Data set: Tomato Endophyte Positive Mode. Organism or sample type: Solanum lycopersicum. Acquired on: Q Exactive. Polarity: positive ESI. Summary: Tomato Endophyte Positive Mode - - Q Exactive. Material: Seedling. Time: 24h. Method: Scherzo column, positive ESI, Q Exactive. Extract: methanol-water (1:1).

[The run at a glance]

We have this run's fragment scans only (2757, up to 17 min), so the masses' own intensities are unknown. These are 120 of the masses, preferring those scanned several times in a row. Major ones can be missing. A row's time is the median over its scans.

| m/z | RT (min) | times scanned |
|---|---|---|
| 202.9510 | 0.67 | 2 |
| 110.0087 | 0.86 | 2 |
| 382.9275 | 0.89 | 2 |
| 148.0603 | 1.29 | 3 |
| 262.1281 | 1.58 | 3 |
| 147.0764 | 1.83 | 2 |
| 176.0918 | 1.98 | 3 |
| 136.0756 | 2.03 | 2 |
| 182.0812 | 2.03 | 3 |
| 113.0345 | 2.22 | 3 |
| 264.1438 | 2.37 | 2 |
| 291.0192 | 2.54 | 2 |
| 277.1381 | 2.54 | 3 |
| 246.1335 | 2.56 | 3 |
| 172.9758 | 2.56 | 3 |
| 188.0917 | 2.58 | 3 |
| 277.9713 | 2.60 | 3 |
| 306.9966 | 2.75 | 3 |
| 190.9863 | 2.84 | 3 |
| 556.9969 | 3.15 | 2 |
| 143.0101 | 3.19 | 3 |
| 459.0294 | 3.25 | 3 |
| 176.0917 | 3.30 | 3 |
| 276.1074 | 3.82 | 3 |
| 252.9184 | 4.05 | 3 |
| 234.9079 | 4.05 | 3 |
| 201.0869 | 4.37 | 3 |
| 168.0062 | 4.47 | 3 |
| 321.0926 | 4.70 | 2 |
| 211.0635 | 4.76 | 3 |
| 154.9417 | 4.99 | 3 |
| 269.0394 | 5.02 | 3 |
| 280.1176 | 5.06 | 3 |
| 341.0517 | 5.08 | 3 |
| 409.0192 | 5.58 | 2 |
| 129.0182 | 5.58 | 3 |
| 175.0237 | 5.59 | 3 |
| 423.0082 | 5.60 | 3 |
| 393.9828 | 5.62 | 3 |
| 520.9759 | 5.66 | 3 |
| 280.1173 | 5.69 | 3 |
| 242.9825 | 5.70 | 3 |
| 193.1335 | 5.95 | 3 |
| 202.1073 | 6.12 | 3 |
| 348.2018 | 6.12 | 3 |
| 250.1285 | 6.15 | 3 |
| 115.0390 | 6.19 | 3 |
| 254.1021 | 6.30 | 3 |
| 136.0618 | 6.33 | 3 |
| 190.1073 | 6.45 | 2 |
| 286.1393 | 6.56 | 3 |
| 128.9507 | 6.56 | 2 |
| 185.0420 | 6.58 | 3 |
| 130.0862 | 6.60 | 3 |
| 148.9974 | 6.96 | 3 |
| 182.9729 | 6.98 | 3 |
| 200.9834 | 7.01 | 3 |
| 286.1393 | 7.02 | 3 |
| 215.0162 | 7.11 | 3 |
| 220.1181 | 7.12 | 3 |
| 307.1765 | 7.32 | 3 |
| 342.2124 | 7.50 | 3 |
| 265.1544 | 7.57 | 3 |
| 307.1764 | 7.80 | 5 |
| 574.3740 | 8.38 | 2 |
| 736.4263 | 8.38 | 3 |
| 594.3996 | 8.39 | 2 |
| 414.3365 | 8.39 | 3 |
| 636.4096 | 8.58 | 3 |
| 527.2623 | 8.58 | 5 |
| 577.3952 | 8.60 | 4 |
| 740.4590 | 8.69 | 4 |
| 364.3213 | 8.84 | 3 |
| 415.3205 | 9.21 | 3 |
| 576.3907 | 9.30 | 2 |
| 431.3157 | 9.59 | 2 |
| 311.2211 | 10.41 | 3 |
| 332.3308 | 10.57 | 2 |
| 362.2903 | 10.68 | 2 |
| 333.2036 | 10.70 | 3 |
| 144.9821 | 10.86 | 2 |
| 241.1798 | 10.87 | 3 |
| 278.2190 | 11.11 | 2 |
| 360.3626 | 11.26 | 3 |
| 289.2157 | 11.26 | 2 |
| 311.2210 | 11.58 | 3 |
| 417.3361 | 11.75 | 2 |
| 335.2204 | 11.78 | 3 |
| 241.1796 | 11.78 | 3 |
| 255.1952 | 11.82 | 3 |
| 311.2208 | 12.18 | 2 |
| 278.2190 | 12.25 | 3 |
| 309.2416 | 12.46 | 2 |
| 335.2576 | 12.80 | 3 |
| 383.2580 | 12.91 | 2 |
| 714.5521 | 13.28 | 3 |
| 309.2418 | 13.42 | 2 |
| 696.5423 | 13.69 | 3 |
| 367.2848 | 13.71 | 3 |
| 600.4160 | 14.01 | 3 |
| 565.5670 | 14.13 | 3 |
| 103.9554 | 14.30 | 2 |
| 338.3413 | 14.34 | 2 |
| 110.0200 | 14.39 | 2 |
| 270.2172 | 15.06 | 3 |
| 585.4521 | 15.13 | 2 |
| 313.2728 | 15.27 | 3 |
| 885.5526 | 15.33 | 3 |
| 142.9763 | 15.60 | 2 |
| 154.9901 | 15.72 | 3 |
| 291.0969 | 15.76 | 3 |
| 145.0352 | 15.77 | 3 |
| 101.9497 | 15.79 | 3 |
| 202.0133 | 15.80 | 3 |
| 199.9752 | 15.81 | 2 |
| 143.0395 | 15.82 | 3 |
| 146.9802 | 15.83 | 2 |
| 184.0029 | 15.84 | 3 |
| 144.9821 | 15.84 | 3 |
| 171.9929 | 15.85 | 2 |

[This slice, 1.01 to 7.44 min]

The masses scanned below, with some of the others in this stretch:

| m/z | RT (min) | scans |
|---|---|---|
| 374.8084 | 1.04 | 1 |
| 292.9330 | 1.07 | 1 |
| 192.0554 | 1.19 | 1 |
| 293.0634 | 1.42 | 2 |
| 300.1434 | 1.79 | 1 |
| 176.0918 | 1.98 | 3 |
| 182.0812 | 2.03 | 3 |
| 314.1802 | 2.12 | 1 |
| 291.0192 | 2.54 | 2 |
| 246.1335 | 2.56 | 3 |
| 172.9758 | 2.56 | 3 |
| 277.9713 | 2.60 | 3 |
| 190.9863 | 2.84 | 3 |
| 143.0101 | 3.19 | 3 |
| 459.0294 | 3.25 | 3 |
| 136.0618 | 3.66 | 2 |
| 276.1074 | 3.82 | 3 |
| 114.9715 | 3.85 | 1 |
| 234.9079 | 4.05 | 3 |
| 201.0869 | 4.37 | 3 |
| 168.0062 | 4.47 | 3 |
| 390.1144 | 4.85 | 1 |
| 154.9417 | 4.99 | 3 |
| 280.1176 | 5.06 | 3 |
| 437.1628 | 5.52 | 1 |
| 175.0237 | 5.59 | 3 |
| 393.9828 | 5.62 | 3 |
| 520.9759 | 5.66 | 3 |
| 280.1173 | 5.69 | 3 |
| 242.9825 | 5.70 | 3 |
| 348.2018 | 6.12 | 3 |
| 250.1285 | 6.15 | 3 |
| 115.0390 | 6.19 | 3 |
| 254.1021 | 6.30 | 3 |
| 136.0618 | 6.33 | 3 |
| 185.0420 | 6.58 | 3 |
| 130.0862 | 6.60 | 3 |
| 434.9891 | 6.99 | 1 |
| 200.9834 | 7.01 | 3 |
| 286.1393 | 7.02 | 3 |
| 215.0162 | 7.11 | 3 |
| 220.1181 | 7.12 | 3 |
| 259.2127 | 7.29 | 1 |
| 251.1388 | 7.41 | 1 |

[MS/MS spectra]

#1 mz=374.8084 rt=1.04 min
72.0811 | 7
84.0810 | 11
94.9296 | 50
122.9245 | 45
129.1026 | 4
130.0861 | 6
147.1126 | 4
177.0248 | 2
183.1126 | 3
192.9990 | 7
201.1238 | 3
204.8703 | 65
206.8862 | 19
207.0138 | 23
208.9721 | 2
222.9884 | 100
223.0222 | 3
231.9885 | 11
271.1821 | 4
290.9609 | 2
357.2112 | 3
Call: Likely inorganic or metal-containing ion. A better scan would help confirm this. Confidence 0.78.

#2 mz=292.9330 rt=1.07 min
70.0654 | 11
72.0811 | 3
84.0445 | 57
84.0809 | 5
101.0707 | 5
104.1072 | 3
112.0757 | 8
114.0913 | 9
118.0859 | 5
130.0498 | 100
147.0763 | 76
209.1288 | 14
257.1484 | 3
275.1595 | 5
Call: Likely inorganic or metal-containing ion. A better scan would help confirm this. Confidence 0.74.

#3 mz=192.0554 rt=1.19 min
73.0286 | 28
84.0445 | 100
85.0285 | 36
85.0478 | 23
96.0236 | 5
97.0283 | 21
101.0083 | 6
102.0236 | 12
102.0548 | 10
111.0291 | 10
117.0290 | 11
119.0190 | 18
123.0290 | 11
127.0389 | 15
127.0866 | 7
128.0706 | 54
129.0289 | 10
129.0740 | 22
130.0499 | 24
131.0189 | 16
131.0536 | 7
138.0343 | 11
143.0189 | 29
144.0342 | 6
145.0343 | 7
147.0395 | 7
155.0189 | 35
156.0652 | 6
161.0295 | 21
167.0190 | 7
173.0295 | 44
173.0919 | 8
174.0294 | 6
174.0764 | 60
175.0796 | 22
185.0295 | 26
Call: By mass alone: 130.0499 C5H8NO3+, 128.0706 C6H10NO2+, 127.0866 C6H11N2O+, 85.0285 C4H5O2+, 84.0445 C4H6NO+, 73.0286 C3H5O2+. Often a marker: 84.0445 (glutamate or glutamine fragment); isomers are possible. No formula scored well. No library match.

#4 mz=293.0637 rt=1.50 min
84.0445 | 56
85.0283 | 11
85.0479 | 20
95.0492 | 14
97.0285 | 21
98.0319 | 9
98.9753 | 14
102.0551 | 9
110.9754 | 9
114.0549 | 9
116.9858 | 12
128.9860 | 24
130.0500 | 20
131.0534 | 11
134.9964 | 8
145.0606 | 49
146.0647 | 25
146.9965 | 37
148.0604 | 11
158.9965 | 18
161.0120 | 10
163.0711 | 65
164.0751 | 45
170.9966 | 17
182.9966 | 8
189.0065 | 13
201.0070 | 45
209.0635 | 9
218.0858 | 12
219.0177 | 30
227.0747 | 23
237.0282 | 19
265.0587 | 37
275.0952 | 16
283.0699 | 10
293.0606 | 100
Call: By mass alone: 145.0606 C5H9N2O3+, 130.0500 C5H8NO3+, 114.0549 C5H8NO2+, 102.0551 C4H8NO2+, 97.0285 C5H5O2+, 95.0492 C6H7O+, 85.0283 C4H5O2+, 84.0445 C4H6NO+. Often a marker: 84.0445 (glutamate or glutamine fragment); isomers are possible. No formula scored well. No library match.

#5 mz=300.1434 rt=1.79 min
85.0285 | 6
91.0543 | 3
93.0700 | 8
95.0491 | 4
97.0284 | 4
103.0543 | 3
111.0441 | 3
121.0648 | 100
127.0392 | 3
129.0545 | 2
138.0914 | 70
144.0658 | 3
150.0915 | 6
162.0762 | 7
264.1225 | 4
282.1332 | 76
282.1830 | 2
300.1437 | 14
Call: Likely formula C14H21NO6 ([M+H]+, ion C14H22NO6+). A better scan would help confirm this. Confidence 0.86.
Assigned peaks:
- m/z 300.1437 C14H22NO6+ precursor
- m/z 282.1332 C14H20NO5+ (loss of H2O)
- m/z 264.1225 C14H18NO4+ (loss of 2 H2O)
- m/z 162.0762 C6H12NO4+
- m/z 150.0915 C9H12NO+
- m/z 138.0914 C8H12NO+
- m/z 121.0648 C8H9O+
- m/z 97.0284 C5H5O2+
- m/z 95.0491 C6H7O+
- m/z 93.0700 C7H9+
- m/z 85.0285 C4H5O2+

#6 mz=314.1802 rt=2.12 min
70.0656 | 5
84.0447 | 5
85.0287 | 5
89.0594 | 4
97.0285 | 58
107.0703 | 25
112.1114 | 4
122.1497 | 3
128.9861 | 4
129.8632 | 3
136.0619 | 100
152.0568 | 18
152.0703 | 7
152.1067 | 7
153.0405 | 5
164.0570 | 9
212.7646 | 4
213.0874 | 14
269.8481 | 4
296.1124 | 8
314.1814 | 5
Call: By mass alone: 107.0703 C4H11O3+, 97.0285 C5H5O2+. No formula scored well. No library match.

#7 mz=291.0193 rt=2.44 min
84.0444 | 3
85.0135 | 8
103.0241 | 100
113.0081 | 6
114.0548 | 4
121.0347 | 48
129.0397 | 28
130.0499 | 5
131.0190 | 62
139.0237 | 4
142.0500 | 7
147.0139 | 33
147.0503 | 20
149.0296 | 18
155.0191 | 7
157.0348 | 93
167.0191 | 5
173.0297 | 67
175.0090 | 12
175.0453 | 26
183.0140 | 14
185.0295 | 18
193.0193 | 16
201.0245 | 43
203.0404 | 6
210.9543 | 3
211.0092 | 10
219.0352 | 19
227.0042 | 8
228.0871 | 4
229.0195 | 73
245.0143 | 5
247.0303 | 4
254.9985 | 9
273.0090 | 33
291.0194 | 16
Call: Mass differences fit H2O to 273.0090. No formula scored well. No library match.

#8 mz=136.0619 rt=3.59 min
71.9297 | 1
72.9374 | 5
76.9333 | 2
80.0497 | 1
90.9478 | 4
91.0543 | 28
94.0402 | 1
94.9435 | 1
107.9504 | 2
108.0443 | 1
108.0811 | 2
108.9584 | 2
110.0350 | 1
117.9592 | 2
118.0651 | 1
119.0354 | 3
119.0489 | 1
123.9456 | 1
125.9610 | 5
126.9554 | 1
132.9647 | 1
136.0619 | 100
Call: Best ion formula, uncertain: C5H6N5+.

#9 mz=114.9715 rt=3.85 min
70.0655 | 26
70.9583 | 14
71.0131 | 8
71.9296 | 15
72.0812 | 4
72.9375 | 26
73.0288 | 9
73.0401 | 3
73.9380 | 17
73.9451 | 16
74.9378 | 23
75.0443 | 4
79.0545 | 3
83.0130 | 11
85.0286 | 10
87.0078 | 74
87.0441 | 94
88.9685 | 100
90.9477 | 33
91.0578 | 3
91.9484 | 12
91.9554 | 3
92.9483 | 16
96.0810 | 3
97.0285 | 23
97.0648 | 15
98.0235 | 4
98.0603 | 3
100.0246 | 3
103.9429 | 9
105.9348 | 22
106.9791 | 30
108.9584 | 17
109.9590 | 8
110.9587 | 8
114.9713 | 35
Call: Likely inorganic or metal-containing ion. Confidence 0.80.

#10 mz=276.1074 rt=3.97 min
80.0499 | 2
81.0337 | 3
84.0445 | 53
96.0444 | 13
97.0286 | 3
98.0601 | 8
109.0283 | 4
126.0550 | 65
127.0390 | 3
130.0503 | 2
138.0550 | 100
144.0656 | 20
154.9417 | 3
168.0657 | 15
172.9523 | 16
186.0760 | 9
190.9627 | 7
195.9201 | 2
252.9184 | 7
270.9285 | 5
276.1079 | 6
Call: [M+H-H2O]+ of C11H19NO8; probably N-Acetylmuramic Acid, CC(=O)NC1C(O)OC(CO)C(O)C1OC(C)C(=O)O or a near isomer. Confidence 0.71.
Candidates, with the chance of each:
- N-Acetylmuramic Acid, CC(=O)NC1C(O)OC(CO)C(O)C1OC(C)C(=O)O as [M+H-H2O]+, p=0.35
- CC(O)=NC1C2OCC(O2)C(O)C1OC(C)C(=O)O as [M+H]+, p=0.17
- none of these, p=0.48
Assigned peaks:
- m/z 276.1079 C11H18NO7+ precursor
- m/z 186.0760 C8H12NO4+ (loss of C3H6O3)
- m/z 168.0657 C8H10NO3+
- m/z 144.0656 C6H10NO3+
- m/z 138.0550 C7H8NO2+
- m/z 126.0550 C6H8NO2+
- m/z 109.0283 C6H5O2+
- m/z 98.0601 C5H8NO+
- m/z 96.0444 C5H6NO+
- m/z 84.0445 C4H6NO+

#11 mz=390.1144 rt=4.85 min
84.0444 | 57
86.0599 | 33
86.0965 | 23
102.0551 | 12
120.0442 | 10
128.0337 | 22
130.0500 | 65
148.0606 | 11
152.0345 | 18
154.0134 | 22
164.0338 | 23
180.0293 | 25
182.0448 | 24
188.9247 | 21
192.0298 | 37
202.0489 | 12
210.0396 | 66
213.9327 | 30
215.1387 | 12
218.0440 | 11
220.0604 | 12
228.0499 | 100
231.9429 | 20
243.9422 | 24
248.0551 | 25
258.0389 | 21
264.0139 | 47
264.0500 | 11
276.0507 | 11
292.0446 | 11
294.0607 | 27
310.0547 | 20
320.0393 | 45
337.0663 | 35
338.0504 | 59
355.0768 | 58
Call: Mass differences fit H2O + NH3 to 355.0768. Candidate ion formulas, none certain: C14H20N3O10+ 0.66. Top candidate: [M+H]+ of C14H19N3O10. Assuming C14H20N3O10+: assigned product ions: 355.0768 C14H15N2O9+, 337.0663 C14H13N2O8+, 310.0547 C13H12NO8+, 294.0607 C13H12NO7+, 292.0446 C13H10NO7+, 276.0507 C13H10NO6+, 264.0500 C12H10NO6+, 264.0139 C11H6NO7+, 258.0389 C13H8NO5+, 248.0551 C12H10NO5+, 228.0499 C9H10NO6+, 220.0604 C11H10NO4+, 218.0440 C11H8NO4+, 210.0396 C9H8NO5+, 202.0489 C11H8NO3+, 192.0298 C9H6NO4+, 182.0448 C8H8NO4+, 180.0293 C8H6NO4+, 164.0338 C8H6NO3+, 154.0134 C6H4NO4+, 152.0345 C7H6NO3+, 148.0606 C5H10NO4+, 130.0500 C5H8NO3+, 128.0337 C5H6NO3+, 120.0442 C7H6NO+, 102.0551 C4H8NO2+, 86.0965 C5H12N+, 86.0599 C4H8NO+, 84.0444 C4H6NO+. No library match.

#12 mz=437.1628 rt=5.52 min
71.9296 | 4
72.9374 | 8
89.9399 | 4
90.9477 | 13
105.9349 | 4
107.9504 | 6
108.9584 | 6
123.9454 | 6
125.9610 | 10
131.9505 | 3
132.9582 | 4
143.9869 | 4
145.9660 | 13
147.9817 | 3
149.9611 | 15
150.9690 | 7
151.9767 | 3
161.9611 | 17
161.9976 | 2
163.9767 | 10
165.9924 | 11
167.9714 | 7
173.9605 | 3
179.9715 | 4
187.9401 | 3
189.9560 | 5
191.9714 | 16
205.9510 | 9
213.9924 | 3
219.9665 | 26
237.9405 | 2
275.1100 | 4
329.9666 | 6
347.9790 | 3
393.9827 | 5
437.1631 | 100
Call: Probably not a sample metabolite as such: iron adduct ion, FeC16H35N3O5S+. Confidence 0.66.

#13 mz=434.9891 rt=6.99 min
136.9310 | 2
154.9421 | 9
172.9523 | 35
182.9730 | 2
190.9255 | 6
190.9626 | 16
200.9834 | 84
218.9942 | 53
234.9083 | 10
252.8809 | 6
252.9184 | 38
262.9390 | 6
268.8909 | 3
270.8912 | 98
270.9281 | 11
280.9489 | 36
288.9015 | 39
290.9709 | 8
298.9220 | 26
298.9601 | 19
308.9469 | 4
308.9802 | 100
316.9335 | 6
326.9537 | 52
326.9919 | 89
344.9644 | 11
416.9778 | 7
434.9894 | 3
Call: Likely inorganic or metal-containing ion. Confidence 0.80.

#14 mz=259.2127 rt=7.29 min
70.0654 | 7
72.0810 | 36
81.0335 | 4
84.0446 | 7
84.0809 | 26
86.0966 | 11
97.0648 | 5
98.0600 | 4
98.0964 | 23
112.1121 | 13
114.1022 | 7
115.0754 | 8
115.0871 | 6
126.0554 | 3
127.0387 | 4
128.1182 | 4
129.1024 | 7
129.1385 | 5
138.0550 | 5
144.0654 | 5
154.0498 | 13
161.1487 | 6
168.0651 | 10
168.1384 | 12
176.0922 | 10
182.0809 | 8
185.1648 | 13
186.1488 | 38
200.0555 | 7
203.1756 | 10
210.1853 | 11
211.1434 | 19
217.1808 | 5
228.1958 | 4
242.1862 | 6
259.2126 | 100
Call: Best ion formula, uncertain: C12H27N4O2+. Confidence 0.53.
Assigned peaks:
- m/z 259.2126 C12H27N4O2+ precursor
- m/z 242.1862 C12H24N3O2+ (loss of NH3)
- m/z 203.1756 C10H23N2O2+ (loss of C2H4N2)
- m/z 186.1488 C10H20NO2+ (loss of C2H7N3)
- m/z 185.1648 C10H21N2O+ (loss of C2H6N2O)
- m/z 168.1384 C10H18NO+ (loss of C2H9N3O)
- m/z 138.0550 C7H8NO2+
- m/z 129.1385 C7H17N2+
- m/z 129.1024 C6H13N2O+
- m/z 128.1182 C6H14N3+
- m/z 126.0554 C6H8NO2+
- m/z 115.0871 C5H11N2O+
- m/z 115.0754 C6H11O2+
- m/z 114.1022 C5H12N3+
- m/z 112.1121 C7H14N+
- m/z 98.0964 C6H12N+
- m/z 98.0600 C5H8NO+
- m/z 97.0648 C6H9O+
- m/z 86.0966 C5H12N+
- m/z 84.0809 C5H10N+
- m/z 84.0446 C4H6NO+
- m/z 81.0335 C5H5O+
- m/z 72.0810 C4H10N+
- m/z 70.0654 C4H8N+

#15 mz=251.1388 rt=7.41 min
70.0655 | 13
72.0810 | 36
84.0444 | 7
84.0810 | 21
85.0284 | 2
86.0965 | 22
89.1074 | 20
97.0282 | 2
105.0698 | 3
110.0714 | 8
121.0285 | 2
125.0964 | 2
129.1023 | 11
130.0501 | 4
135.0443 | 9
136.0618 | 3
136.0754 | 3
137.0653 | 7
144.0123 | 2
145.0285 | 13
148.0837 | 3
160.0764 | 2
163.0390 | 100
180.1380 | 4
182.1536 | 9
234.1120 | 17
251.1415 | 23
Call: [M+H]+ of C13H18N2O3; best candidate, uncertain: Caffeoyl putrescin, NCCCCNC(=O)C=Cc1ccc(O)c(O)c1. Confidence 0.55. Class: Cinnamic acids and derivatives.
Candidates for C13H18N2O3 [M+H]+, with the chance of each:
- Caffeoyl putrescin, NCCCCNC(=O)C=Cc1ccc(O)c(O)c1, p=0.55
- none of these, p=0.45
Assigned peaks:
- m/z 251.1415 C13H19N2O3+ precursor
- m/z 234.1120 C13H16NO3+ (loss of NH3)
- m/z 163.0390 C9H7O3+ (loss of C4H12N2)
- m/z 135.0443 C8H7O2+
- m/z 129.1023 C6H13N2O+
- m/z 89.1074 C4H13N2+
- m/z 86.0965 C5H12N+
- m/z 84.0810 C5H10N+
- m/z 84.0444 C4H6NO+
- m/z 72.0810 C4H10N+
- m/z 70.0655 C4H8N+

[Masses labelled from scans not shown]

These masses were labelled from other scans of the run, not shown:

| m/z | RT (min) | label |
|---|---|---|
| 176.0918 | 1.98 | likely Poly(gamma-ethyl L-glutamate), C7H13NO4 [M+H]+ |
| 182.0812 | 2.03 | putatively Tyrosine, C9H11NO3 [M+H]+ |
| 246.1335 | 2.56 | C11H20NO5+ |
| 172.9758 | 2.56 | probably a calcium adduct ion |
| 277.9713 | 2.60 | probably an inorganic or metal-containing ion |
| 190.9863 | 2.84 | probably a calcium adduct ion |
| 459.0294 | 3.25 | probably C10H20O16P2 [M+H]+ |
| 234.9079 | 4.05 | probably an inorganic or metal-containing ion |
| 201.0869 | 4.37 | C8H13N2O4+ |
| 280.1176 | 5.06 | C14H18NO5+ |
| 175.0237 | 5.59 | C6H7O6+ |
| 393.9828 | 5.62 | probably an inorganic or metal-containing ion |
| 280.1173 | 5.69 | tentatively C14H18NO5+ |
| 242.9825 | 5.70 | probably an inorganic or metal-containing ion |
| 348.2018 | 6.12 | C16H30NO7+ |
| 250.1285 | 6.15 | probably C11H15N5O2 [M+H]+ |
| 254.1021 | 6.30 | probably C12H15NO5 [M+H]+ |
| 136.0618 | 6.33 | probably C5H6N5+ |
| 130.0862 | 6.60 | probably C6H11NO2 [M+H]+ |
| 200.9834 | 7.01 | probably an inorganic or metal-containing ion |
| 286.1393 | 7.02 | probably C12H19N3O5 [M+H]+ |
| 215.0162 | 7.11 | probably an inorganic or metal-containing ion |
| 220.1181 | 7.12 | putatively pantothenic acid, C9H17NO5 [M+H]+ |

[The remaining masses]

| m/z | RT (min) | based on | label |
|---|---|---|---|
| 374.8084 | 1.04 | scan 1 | probably an inorganic or metal-containing ion |
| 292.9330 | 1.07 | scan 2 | probably an inorganic or metal-containing ion |
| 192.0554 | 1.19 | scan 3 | unknown |
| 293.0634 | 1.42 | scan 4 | unknown |
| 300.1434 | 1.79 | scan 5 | probably C14H21NO6 [M+H]+ |
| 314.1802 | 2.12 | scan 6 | unknown |
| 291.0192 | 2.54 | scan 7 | unknown |
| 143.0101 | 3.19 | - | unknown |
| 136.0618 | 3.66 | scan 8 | tentatively C5H6N5+ |
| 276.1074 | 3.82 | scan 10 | likely N-Acetylmuramic Acid or an isomer, C11H19NO8 [M+H-H2O]+ |
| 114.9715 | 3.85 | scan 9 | probably an inorganic or metal-containing ion |
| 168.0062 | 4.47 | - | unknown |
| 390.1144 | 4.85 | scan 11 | unknown |
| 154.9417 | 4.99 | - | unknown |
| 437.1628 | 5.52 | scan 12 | probably an iron adduct ion |
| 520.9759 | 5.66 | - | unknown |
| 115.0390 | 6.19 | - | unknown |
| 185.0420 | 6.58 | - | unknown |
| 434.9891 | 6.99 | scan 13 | probably an inorganic or metal-containing ion |
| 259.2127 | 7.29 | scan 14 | tentatively C12H27N4O2+ |
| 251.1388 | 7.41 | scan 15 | tentatively Caffeoyl putrescin, C13H18N2O3 [M+H]+ |